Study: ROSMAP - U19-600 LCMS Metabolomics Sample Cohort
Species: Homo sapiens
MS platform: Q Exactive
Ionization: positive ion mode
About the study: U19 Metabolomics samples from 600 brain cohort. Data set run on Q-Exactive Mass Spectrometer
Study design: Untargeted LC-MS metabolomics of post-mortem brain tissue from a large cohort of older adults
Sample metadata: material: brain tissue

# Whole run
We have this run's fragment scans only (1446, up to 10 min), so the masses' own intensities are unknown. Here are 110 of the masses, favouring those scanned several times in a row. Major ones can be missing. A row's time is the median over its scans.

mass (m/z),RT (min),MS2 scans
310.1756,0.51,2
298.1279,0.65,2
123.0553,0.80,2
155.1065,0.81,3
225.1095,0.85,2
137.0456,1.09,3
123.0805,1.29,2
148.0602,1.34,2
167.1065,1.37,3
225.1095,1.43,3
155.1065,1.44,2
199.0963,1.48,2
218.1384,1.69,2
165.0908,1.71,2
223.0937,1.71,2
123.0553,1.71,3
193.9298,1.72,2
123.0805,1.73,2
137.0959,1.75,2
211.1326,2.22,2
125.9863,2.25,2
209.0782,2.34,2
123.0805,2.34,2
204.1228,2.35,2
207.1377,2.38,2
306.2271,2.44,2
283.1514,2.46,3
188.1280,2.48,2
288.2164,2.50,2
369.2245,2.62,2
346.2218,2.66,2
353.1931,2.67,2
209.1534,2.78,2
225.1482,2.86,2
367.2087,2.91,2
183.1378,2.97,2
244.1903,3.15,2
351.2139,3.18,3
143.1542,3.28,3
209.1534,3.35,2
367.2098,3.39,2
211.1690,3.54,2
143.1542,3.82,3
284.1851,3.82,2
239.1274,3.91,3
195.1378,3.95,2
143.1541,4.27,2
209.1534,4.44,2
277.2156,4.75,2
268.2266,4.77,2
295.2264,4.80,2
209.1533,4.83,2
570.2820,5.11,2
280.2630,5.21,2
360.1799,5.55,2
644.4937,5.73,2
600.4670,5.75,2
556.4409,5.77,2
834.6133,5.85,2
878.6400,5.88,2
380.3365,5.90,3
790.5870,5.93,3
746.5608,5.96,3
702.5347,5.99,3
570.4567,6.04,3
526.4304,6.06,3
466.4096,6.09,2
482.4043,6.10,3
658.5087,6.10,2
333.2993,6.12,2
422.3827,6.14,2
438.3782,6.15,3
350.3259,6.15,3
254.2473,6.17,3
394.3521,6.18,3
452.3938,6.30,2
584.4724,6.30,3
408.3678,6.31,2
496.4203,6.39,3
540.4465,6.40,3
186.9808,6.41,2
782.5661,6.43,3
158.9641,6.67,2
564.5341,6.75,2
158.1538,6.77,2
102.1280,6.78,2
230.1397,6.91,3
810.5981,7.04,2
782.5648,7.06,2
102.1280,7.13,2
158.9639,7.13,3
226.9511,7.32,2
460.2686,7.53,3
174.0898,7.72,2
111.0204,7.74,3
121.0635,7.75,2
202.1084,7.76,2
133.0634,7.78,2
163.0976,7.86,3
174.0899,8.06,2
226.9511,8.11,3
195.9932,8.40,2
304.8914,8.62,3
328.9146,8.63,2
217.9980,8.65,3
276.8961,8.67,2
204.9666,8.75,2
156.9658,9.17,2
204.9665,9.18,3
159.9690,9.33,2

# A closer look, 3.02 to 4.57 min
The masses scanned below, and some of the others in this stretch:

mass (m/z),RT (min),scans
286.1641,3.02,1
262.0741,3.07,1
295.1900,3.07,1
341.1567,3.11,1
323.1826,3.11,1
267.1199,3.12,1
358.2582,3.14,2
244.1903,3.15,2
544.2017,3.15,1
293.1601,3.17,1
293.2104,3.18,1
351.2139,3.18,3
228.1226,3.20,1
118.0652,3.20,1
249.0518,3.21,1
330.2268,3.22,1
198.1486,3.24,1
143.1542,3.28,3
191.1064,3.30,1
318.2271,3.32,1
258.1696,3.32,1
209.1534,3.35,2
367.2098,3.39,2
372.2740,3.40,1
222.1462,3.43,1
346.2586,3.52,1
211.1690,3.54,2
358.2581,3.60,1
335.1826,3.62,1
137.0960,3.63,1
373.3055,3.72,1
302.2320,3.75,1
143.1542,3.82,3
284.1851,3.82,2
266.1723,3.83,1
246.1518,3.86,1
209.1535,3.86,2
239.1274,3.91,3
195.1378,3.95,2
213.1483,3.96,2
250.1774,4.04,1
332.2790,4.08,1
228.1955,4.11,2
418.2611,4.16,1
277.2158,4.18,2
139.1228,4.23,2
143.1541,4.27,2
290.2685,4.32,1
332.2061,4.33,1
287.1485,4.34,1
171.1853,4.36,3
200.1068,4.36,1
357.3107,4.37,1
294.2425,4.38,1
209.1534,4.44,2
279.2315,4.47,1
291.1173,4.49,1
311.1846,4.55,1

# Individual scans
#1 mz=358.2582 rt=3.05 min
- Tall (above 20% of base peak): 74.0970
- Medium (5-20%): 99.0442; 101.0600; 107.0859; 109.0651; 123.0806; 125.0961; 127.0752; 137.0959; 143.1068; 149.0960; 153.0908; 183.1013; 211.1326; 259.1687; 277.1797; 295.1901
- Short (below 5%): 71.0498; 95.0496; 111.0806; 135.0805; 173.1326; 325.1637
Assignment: Tentative composition C19H36NO5+.
Peak assignments:
- m/z 71.0498 C4H7O+
- m/z 95.0496 C6H7O+
- m/z 99.0442 C5H7O2+
- m/z 101.0600 C5H9O2+
- m/z 107.0859 C8H11+
- m/z 109.0651 C7H9O+
- m/z 111.0806 C7H11O+
- m/z 123.0806 C8H11O+
- m/z 125.0961 C8H13O+
- m/z 127.0752 C7H11O2+
- m/z 135.0805 C9H11O+
- m/z 137.0959 C9H13O+
- m/z 143.1068 C8H15O2+
- m/z 149.0960 C10H13O+
- m/z 153.0908 C9H13O2+
- m/z 173.1326 C13H17+
- m/z 183.1013 C10H15O3+
- m/z 211.1326 C12H19O3+
- m/z 259.1687 C17H23O2+
- m/z 277.1797 C17H25O3+
- m/z 295.1901 C17H27O4+

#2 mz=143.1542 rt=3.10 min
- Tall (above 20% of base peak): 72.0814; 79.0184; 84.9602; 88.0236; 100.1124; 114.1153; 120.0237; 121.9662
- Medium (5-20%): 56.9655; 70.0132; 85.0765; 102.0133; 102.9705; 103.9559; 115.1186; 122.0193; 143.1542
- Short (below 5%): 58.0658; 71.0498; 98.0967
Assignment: C8H19N2+; most likely C8H18N2 as [M+H]+. No structure assigned.
Peak assignments:
- m/z 58.0658 C3H8N+
- m/z 72.0814 C4H10N+
- m/z 85.0765 C4H9N2+
- m/z 98.0967 C6H12N+
- m/z 100.1124 C6H14N+
- m/z 143.1542 precursor

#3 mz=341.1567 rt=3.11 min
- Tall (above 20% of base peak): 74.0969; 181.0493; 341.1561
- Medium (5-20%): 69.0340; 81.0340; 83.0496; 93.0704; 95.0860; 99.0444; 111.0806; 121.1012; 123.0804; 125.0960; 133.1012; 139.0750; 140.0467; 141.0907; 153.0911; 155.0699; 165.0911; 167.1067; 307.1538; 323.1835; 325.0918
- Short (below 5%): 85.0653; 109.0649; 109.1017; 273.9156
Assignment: A weak lead: MG 12:2;O3, C15H26O7, [M+Na]+. This ion alone may not settle the call.
Peak assignments:
- m/z 69.0340 C4H5O+
- m/z 81.0340 C5H5O+
- m/z 83.0496 C5H7O+
- m/z 85.0653 C5H9O+
- m/z 93.0704 C7H9+
- m/z 95.0860 C7H11+
- m/z 99.0444 C5H7O2+
- m/z 109.0649 C7H9O+
- m/z 109.1017 C8H13+
- m/z 111.0806 C7H11O+
- m/z 121.1012 C9H13+
- m/z 123.0804 C8H11O+
- m/z 125.0960 C8H13O+
- m/z 133.1012 C10H13+
- m/z 139.0750 C8H11O2+
- m/z 141.0907 C8H13O2+
- m/z 153.0911 C9H13O2+
- m/z 155.0699 C8H11O3+
- m/z 165.0911 C10H13O2+
- m/z 167.1067 C10H15O2+
- m/z 181.0493 C9H9O4+
- m/z 341.1561 precursor

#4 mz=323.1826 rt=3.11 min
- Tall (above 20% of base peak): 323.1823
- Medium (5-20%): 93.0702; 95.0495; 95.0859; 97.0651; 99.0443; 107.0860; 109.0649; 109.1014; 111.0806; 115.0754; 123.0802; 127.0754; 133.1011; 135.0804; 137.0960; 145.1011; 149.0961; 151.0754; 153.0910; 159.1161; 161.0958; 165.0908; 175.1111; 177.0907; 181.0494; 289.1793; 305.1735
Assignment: Tentative composition C16H28NaO5+. This ion alone may not settle the call.
Peak assignments:
- m/z 93.0702 C7H9+
- m/z 95.0495 C6H7O+
- m/z 95.0859 C7H11+
- m/z 97.0651 C6H9O+
- m/z 99.0443 C5H7O2+
- m/z 107.0860 C8H11+
- m/z 109.0649 C7H9O+
- m/z 109.1014 C8H13+
- m/z 111.0806 C7H11O+
- m/z 115.0754 C6H11O2+
- m/z 123.0802 C8H11O+
- m/z 127.0754 C7H11O2+
- m/z 133.1011 C10H13+
- m/z 135.0804 C9H11O+
- m/z 137.0960 C9H13O+
- m/z 145.1011 C11H13+
- m/z 149.0961 C10H13O+
- m/z 151.0754 C9H11O2+
- m/z 153.0910 C9H13O2+
- m/z 161.0958 C11H13O+
- m/z 165.0908 C10H13O2+
- m/z 175.1111 C12H15O+
- m/z 177.0907 C11H13O2+
- m/z 305.1735 C16H26NaO4+
- m/z 323.1823 precursor

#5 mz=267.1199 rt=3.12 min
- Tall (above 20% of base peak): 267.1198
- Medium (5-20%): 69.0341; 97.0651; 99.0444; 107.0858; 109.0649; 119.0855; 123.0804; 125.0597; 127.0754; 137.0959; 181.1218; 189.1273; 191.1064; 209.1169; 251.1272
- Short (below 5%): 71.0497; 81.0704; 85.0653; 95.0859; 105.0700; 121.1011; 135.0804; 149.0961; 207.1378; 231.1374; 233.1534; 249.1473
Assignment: Tentative composition C12H20NaO5+.
Peak assignments:
- m/z 69.0341 C4H5O+
- m/z 71.0497 C4H7O+
- m/z 81.0704 C6H9+
- m/z 85.0653 C5H9O+
- m/z 95.0859 C7H11+
- m/z 97.0651 C6H9O+
- m/z 99.0444 C5H7O2+
- m/z 105.0700 C8H9+
- m/z 107.0858 C8H11+
- m/z 109.0649 C7H9O+
- m/z 119.0855 C9H11+
- m/z 121.1011 C9H13+
- m/z 123.0804 C8H11O+
- m/z 125.0597 C7H9O2+
- m/z 127.0754 C7H11O2+
- m/z 135.0804 C9H11O+
- m/z 137.0959 C9H13O+
- m/z 149.0961 C10H13O+
- m/z 181.1218 C11H17O2+
- m/z 191.1064 C12H15O2+
- m/z 209.1169 C12H17O3+
- m/z 267.1198 precursor

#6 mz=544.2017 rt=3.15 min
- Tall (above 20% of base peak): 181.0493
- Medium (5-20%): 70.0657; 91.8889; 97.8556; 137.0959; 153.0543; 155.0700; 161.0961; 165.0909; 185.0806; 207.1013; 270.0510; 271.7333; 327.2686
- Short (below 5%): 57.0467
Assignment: Tentatively COc1cc(C(=O)OCC2OC(Oc3cc(OC)c(OC)c(OC)c3)C(O)C(O)C2O)cc(OC)c1O or a related isomer (C24H30O13, [M+NH4]+).
Peak assignments:
- m/z 137.0959 C9H13O+
- m/z 153.0543 C8H9O3+
- m/z 155.0700 C8H11O3+
- m/z 161.0961 C11H13O+
- m/z 165.0909 C10H13O2+
- m/z 181.0493 C9H9O4+
- m/z 185.0806 C9H13O4+
- m/z 207.1013 C12H15O3+
Ranked candidates for C24H30O13 [M+NH4]+:
- COc1cc(C(=O)OCC2OC(Oc3cc(OC)c(OC)c(OC)c3)C(O)C(O)C2O)cc(OC)c1O: 9%
- COc1cc(C(=O)OCC2OC(Oc3c(OC)cc(CO)cc3OC)C(O)C(O)C2O)cc(OC)c1O (in silico): 7%
- not listed: 84%

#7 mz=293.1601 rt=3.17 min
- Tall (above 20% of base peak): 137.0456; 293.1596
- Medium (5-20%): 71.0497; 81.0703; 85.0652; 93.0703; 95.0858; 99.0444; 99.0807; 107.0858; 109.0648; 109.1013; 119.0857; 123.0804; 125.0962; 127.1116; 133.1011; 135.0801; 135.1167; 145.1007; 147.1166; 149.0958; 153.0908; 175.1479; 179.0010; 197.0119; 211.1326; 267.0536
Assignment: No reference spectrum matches. Candidate ion formulas, none certain: C14H21N4O3+ 0.74; C14H29O2S2+ 0.10. If right, neutral C14H20N4O3, [M+H]+. Assuming C14H21N4O3+: peaks explained: 211.1326 C12H19O3+, 153.0908 C9H13O2+, 149.0958 C10H13O+, 147.1166 C11H15+, 145.1007 C11H13+, 137.0456 C5H5N4O+, 135.1167 C10H15+, 135.0801 C9H11O+, 133.1011 C10H13+, 127.1116 C8H15O+, 125.0962 C8H13O+, 123.0804 C8H11O+, 119.0857 C9H11+, 109.1013 C8H13+, 109.0648 C7H9O+, 107.0858 C8H11+, 99.0807 C6H11O+, 99.0444 C5H7O2+, 95.0858 C7H11+, 93.0703 C7H9+, 85.0652 C5H9O+, 81.0703 C6H9+, 71.0497 C4H7O+.

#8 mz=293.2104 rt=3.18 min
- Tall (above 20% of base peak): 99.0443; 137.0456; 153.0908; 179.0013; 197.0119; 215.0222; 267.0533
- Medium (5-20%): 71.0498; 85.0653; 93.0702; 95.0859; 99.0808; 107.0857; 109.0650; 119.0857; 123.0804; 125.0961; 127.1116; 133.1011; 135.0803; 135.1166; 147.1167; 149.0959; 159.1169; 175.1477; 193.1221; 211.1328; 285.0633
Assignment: Tentative composition C18H29O3+.

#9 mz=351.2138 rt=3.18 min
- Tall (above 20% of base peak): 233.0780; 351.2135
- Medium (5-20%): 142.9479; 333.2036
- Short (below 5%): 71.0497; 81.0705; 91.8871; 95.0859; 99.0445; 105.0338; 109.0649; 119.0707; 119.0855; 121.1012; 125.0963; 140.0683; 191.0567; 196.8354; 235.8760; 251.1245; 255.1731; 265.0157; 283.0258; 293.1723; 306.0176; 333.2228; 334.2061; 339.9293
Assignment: Tentative composition C18H32NaO5+.

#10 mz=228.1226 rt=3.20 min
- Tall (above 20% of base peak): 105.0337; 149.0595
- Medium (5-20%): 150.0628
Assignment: [M+NH4]+ of C11H14O4, probably 2-(2-Hydroxyethoxy)ethyl benzoate, O=C(OCCOCCO)c1ccccc1.
Peak assignments:
- m/z 105.0337 C7H5O+ benzoyl
- m/z 149.0595 C9H9O2+
Ranked candidates for C11H14O4 [M+NH4]+:
- 2-(2-Hydroxyethoxy)ethyl benzoate, O=C(OCCOCCO)c1ccccc1: 82%
- not listed: 18%

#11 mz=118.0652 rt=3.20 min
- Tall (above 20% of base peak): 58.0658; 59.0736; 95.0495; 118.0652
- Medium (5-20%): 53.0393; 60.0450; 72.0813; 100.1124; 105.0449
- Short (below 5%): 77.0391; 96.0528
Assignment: Ion formula C8H8N+; adduct and structure open.

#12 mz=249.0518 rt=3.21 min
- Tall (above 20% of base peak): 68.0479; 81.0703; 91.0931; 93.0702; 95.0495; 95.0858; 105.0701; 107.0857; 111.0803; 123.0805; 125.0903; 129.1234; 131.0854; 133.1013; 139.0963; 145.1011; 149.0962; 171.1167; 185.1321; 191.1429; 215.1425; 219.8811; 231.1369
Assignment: Elutes with scan 10, and the two masses fit one molecule, C11H14O4, as [M+NH4]+ there and [M+K]+ here. From this scan alone: Tentative composition C14H10NaO3+. A better scan would help confirm this. Much of the strong signal is not assigned to this ion.

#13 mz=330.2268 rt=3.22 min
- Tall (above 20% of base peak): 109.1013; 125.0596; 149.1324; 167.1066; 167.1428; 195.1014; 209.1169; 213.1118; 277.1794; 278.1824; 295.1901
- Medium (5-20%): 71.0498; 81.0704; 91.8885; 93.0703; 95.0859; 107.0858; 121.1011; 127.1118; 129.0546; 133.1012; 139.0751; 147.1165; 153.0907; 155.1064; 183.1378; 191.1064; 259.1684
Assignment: C17H32NO5+; most likely C17H28O5 as [M+NH4]+. No structure assigned.
Peak assignments:
- m/z 71.0498 C4H7O+
- m/z 81.0704 C6H9+
- m/z 93.0703 C7H9+
- m/z 95.0859 C7H11+
- m/z 107.0858 C8H11+
- m/z 109.1013 C8H13+
- m/z 121.1011 C9H13+
- m/z 125.0596 C7H9O2+
- m/z 127.1118 C8H15O+
- m/z 129.0546 C6H9O3+
- m/z 133.1012 C10H13+
- m/z 139.0751 C8H11O2+
- m/z 147.1165 C11H15+
- m/z 149.1324 C11H17+
- m/z 153.0907 C9H13O2+
- m/z 155.1064 C9H15O2+
- m/z 167.1066 C10H15O2+
- m/z 167.1428 C11H19O+
- m/z 183.1378 C11H19O2+
- m/z 213.1118 C11H17O4+
- m/z 277.1794 C17H25O3+
- m/z 295.1901 C17H27O4+

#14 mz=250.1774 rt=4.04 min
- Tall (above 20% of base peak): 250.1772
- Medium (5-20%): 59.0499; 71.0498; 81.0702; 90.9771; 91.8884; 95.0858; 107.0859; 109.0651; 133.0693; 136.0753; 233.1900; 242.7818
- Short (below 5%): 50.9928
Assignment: Ion formula C13H25NNaO2+; adduct and structure open. This ion alone may not settle the call.
Peak assignments:
- m/z 59.0499 C3H7O+
- m/z 71.0498 C4H7O+
- m/z 81.0702 C6H9+
- m/z 95.0858 C7H11+
- m/z 107.0859 C8H11+
- m/z 109.0651 C7H9O+
- m/z 250.1772 precursor

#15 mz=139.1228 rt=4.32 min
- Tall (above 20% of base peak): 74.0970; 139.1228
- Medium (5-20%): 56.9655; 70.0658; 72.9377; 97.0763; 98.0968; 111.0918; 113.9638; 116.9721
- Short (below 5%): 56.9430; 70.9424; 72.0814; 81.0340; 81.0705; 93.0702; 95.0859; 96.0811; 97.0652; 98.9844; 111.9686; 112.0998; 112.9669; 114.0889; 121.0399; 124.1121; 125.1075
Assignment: Tentative composition C8H15N2+. The call may need more than this one scan.
Peak assignments:
- m/z 70.0658 C4H8N+
- m/z 72.0814 C4H10N+
- m/z 74.0970 C4H12N+
- m/z 81.0705 C6H9+
- m/z 93.0702 C7H9+
- m/z 95.0859 C7H11+
- m/z 96.0811 C6H10N+
- m/z 97.0763 C5H9N2+
- m/z 98.0968 C6H12N+
- m/z 111.0918 C6H11N2+
- m/z 125.1075 C7H13N2+
- m/z 139.1228 precursor

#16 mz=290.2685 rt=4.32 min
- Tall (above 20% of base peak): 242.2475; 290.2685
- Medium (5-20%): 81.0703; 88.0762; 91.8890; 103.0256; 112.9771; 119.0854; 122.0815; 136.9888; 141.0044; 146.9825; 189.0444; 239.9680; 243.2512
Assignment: C16H36NO3+; most likely C16H35NO3 as [M+H]+. No structure assigned.
Peak assignments:
- m/z 81.0703 C6H9+
- m/z 88.0762 C4H10NO+
- m/z 119.0854 C9H11+
- m/z 122.0815 C4H12NO3+
- m/z 242.2475 C15H32NO+
- m/z 290.2685 precursor

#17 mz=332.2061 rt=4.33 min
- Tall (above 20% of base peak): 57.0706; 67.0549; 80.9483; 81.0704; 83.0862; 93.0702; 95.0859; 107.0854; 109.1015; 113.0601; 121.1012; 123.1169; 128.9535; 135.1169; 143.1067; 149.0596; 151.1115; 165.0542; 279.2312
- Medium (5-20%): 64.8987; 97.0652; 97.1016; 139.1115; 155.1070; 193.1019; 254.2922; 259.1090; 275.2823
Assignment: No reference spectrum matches. No formula scored well. By mass alone: 155.1070 C9H15O2+, 143.1067 C8H15O2+, 139.1115 C9H15O+, 135.1169 C10H15+, 123.1169 C9H15+, 121.1012 C9H13+, 113.0601 C6H9O2+, 109.1015 C8H13+, 107.0854 C8H11+, 97.1016 C7H13+, 97.0652 C6H9O+, 95.0859 C7H11+, 93.0702 C7H9+, 81.0704 C6H9+.

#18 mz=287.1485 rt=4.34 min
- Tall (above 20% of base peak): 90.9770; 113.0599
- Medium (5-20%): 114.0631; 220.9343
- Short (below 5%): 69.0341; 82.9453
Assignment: [M+H]+ of C14H22O6, probably C=C(C)C(=O)OCCOCCOCCOC(=O)C(=C)C.
Peak assignments:
- m/z 69.0341 C4H5O+
- m/z 113.0599 C6H9O2+
Ranked candidates for C14H22O6 [M+H]+:
- C=C(C)C(=O)OCCOCCOCCOC(=O)C(=C)C: 71%
- not listed: 29%

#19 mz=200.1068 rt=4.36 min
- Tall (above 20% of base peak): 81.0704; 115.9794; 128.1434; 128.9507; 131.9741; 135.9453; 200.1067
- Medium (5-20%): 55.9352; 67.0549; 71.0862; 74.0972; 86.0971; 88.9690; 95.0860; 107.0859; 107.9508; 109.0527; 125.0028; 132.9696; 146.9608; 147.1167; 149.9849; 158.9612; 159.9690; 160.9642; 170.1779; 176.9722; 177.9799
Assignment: Tentative composition C13H14NO+. The call may need more than this one scan. Much of the strong signal is not assigned to this ion.

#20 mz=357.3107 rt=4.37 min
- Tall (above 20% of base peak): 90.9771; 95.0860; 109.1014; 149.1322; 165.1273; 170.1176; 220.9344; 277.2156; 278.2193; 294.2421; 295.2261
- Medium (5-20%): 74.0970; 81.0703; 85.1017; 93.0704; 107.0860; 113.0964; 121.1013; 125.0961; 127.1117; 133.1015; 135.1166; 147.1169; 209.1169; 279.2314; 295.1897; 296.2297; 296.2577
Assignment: Tentative composition C20H41N2O3+. This ion alone may not settle the call.

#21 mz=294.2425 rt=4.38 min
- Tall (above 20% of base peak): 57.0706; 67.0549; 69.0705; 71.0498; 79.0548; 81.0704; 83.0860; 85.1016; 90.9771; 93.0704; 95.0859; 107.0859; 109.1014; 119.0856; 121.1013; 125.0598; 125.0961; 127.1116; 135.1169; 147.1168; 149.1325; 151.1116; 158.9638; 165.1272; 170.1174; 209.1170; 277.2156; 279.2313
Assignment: Tentative composition C18H32NO2+.
Peak assignments:
- m/z 57.0706 C4H9+
- m/z 67.0549 C5H7+
- m/z 69.0705 C5H9+
- m/z 71.0498 C4H7O+
- m/z 79.0548 C6H7+
- m/z 81.0704 C6H9+
- m/z 83.0860 C6H11+
- m/z 85.1016 C6H13+
- m/z 93.0704 C7H9+
- m/z 95.0859 C7H11+
- m/z 107.0859 C8H11+
- m/z 109.1014 C8H13+
- m/z 119.0856 C9H11+
- m/z 121.1013 C9H13+
- m/z 125.0598 C7H9O2+
- m/z 125.0961 C8H13O+
- m/z 127.1116 C8H15O+
- m/z 135.1169 C10H15+
- m/z 147.1168 C11H15+
- m/z 149.1325 C11H17+
- m/z 151.1116 C10H15O+
- m/z 165.1272 C11H17O+
- m/z 170.1174 C9H16NO2+

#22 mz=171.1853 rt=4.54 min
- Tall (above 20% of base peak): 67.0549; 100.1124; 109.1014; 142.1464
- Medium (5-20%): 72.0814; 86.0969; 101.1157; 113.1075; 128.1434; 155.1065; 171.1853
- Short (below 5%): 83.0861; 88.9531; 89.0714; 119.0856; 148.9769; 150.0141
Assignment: C10H23N2+; most likely C10H22N2 as [M+H]+. No structure assigned.
Peak assignments:
- m/z 67.0549 C5H7+
- m/z 72.0814 C4H10N+
- m/z 83.0861 C6H11+
- m/z 86.0969 C5H12N+
- m/z 100.1124 C6H14N+
- m/z 113.1075 C6H13N2+
- m/z 128.1434 C8H18N+
- m/z 171.1853 precursor

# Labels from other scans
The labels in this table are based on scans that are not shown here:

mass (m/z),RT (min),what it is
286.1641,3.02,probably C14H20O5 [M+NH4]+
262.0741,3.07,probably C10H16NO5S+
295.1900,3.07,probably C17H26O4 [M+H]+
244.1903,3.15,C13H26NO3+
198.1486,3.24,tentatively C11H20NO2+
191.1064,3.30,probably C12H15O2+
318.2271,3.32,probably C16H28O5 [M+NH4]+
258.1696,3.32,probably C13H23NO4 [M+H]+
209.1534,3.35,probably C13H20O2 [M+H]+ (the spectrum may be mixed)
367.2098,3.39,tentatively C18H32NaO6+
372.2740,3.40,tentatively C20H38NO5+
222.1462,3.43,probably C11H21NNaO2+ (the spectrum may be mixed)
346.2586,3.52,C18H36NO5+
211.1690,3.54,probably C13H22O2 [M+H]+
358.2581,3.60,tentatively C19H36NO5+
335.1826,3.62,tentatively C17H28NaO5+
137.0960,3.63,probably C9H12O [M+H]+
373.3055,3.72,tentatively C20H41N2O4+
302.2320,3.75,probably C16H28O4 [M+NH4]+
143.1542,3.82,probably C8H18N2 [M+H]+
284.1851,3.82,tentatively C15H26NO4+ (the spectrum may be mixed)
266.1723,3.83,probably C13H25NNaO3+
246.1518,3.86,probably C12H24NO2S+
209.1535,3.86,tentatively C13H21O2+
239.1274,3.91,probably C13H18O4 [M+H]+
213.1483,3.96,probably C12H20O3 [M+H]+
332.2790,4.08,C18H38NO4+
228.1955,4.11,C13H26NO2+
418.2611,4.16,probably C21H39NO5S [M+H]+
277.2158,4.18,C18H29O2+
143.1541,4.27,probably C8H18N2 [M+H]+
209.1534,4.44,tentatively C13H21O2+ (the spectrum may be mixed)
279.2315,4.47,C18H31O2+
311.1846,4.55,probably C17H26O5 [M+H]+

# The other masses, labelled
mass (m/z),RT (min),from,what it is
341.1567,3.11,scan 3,"tentatively MG 12:2;O3, C15H26O7 [M+Na]+"
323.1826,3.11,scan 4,tentatively C16H28NaO5+
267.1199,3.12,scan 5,tentatively C12H20NaO5+
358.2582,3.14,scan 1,tentatively C19H36NO5+
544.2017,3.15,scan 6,"tentatively COc1cc(C(=O)OCC2OC(Oc3cc(OC)c(OC)c(OC)c3)C(O)C(O)C2O)cc(OC)c1O or an isomer, C24H30O13 [M+NH4]+"
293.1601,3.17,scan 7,unknown
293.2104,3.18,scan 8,tentatively C18H29O3+
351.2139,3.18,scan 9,tentatively C18H32NaO5+
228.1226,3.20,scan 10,"likely 2-(2-Hydroxyethoxy)ethyl benzoate, C11H14O4 [M+NH4]+, usually a lab contaminant"
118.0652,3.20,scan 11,probably C8H8N+
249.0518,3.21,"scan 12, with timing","tentatively C14H10NaO3+ (the spectrum may be mixed), though it may just be [M+K]+ of the molecule that gives 228.1226 (likely 2-(2-Hydroxyethoxy)ethyl benzoate), usually a lab contaminant"
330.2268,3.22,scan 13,probably C17H28O5 [M+NH4]+
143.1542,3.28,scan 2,probably C8H18N2 [M+H]+
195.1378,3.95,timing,probably [M+H-H2O]+ of the molecule that gives 213.1483 (C12H20O3)
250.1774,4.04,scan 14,probably C13H25NNaO2+
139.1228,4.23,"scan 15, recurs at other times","tentatively C8H15N2+ (perhaps background, or a peak's tail)"
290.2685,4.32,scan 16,probably C16H35NO3 [M+H]+
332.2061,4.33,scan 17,unknown
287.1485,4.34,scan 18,"likely C=C(C)C(=O)OCCOCCOCCOC(=O)C(=C)C, C14H22O6 [M+H]+, usually a lab contaminant"
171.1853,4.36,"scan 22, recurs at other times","probably C10H22N2 [M+H]+ (perhaps background, or a peak's tail)"
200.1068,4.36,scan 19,tentatively C13H14NO+ (the spectrum may be mixed)
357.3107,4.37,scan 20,tentatively C20H41N2O3+
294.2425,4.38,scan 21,tentatively C18H32NO2+
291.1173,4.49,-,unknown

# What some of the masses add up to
- At 3.96 min, 2 masses probably come from one molecule, C12H20O3: 213.1483 [M+H]+ and 195.1378 [M+H-H2O]+.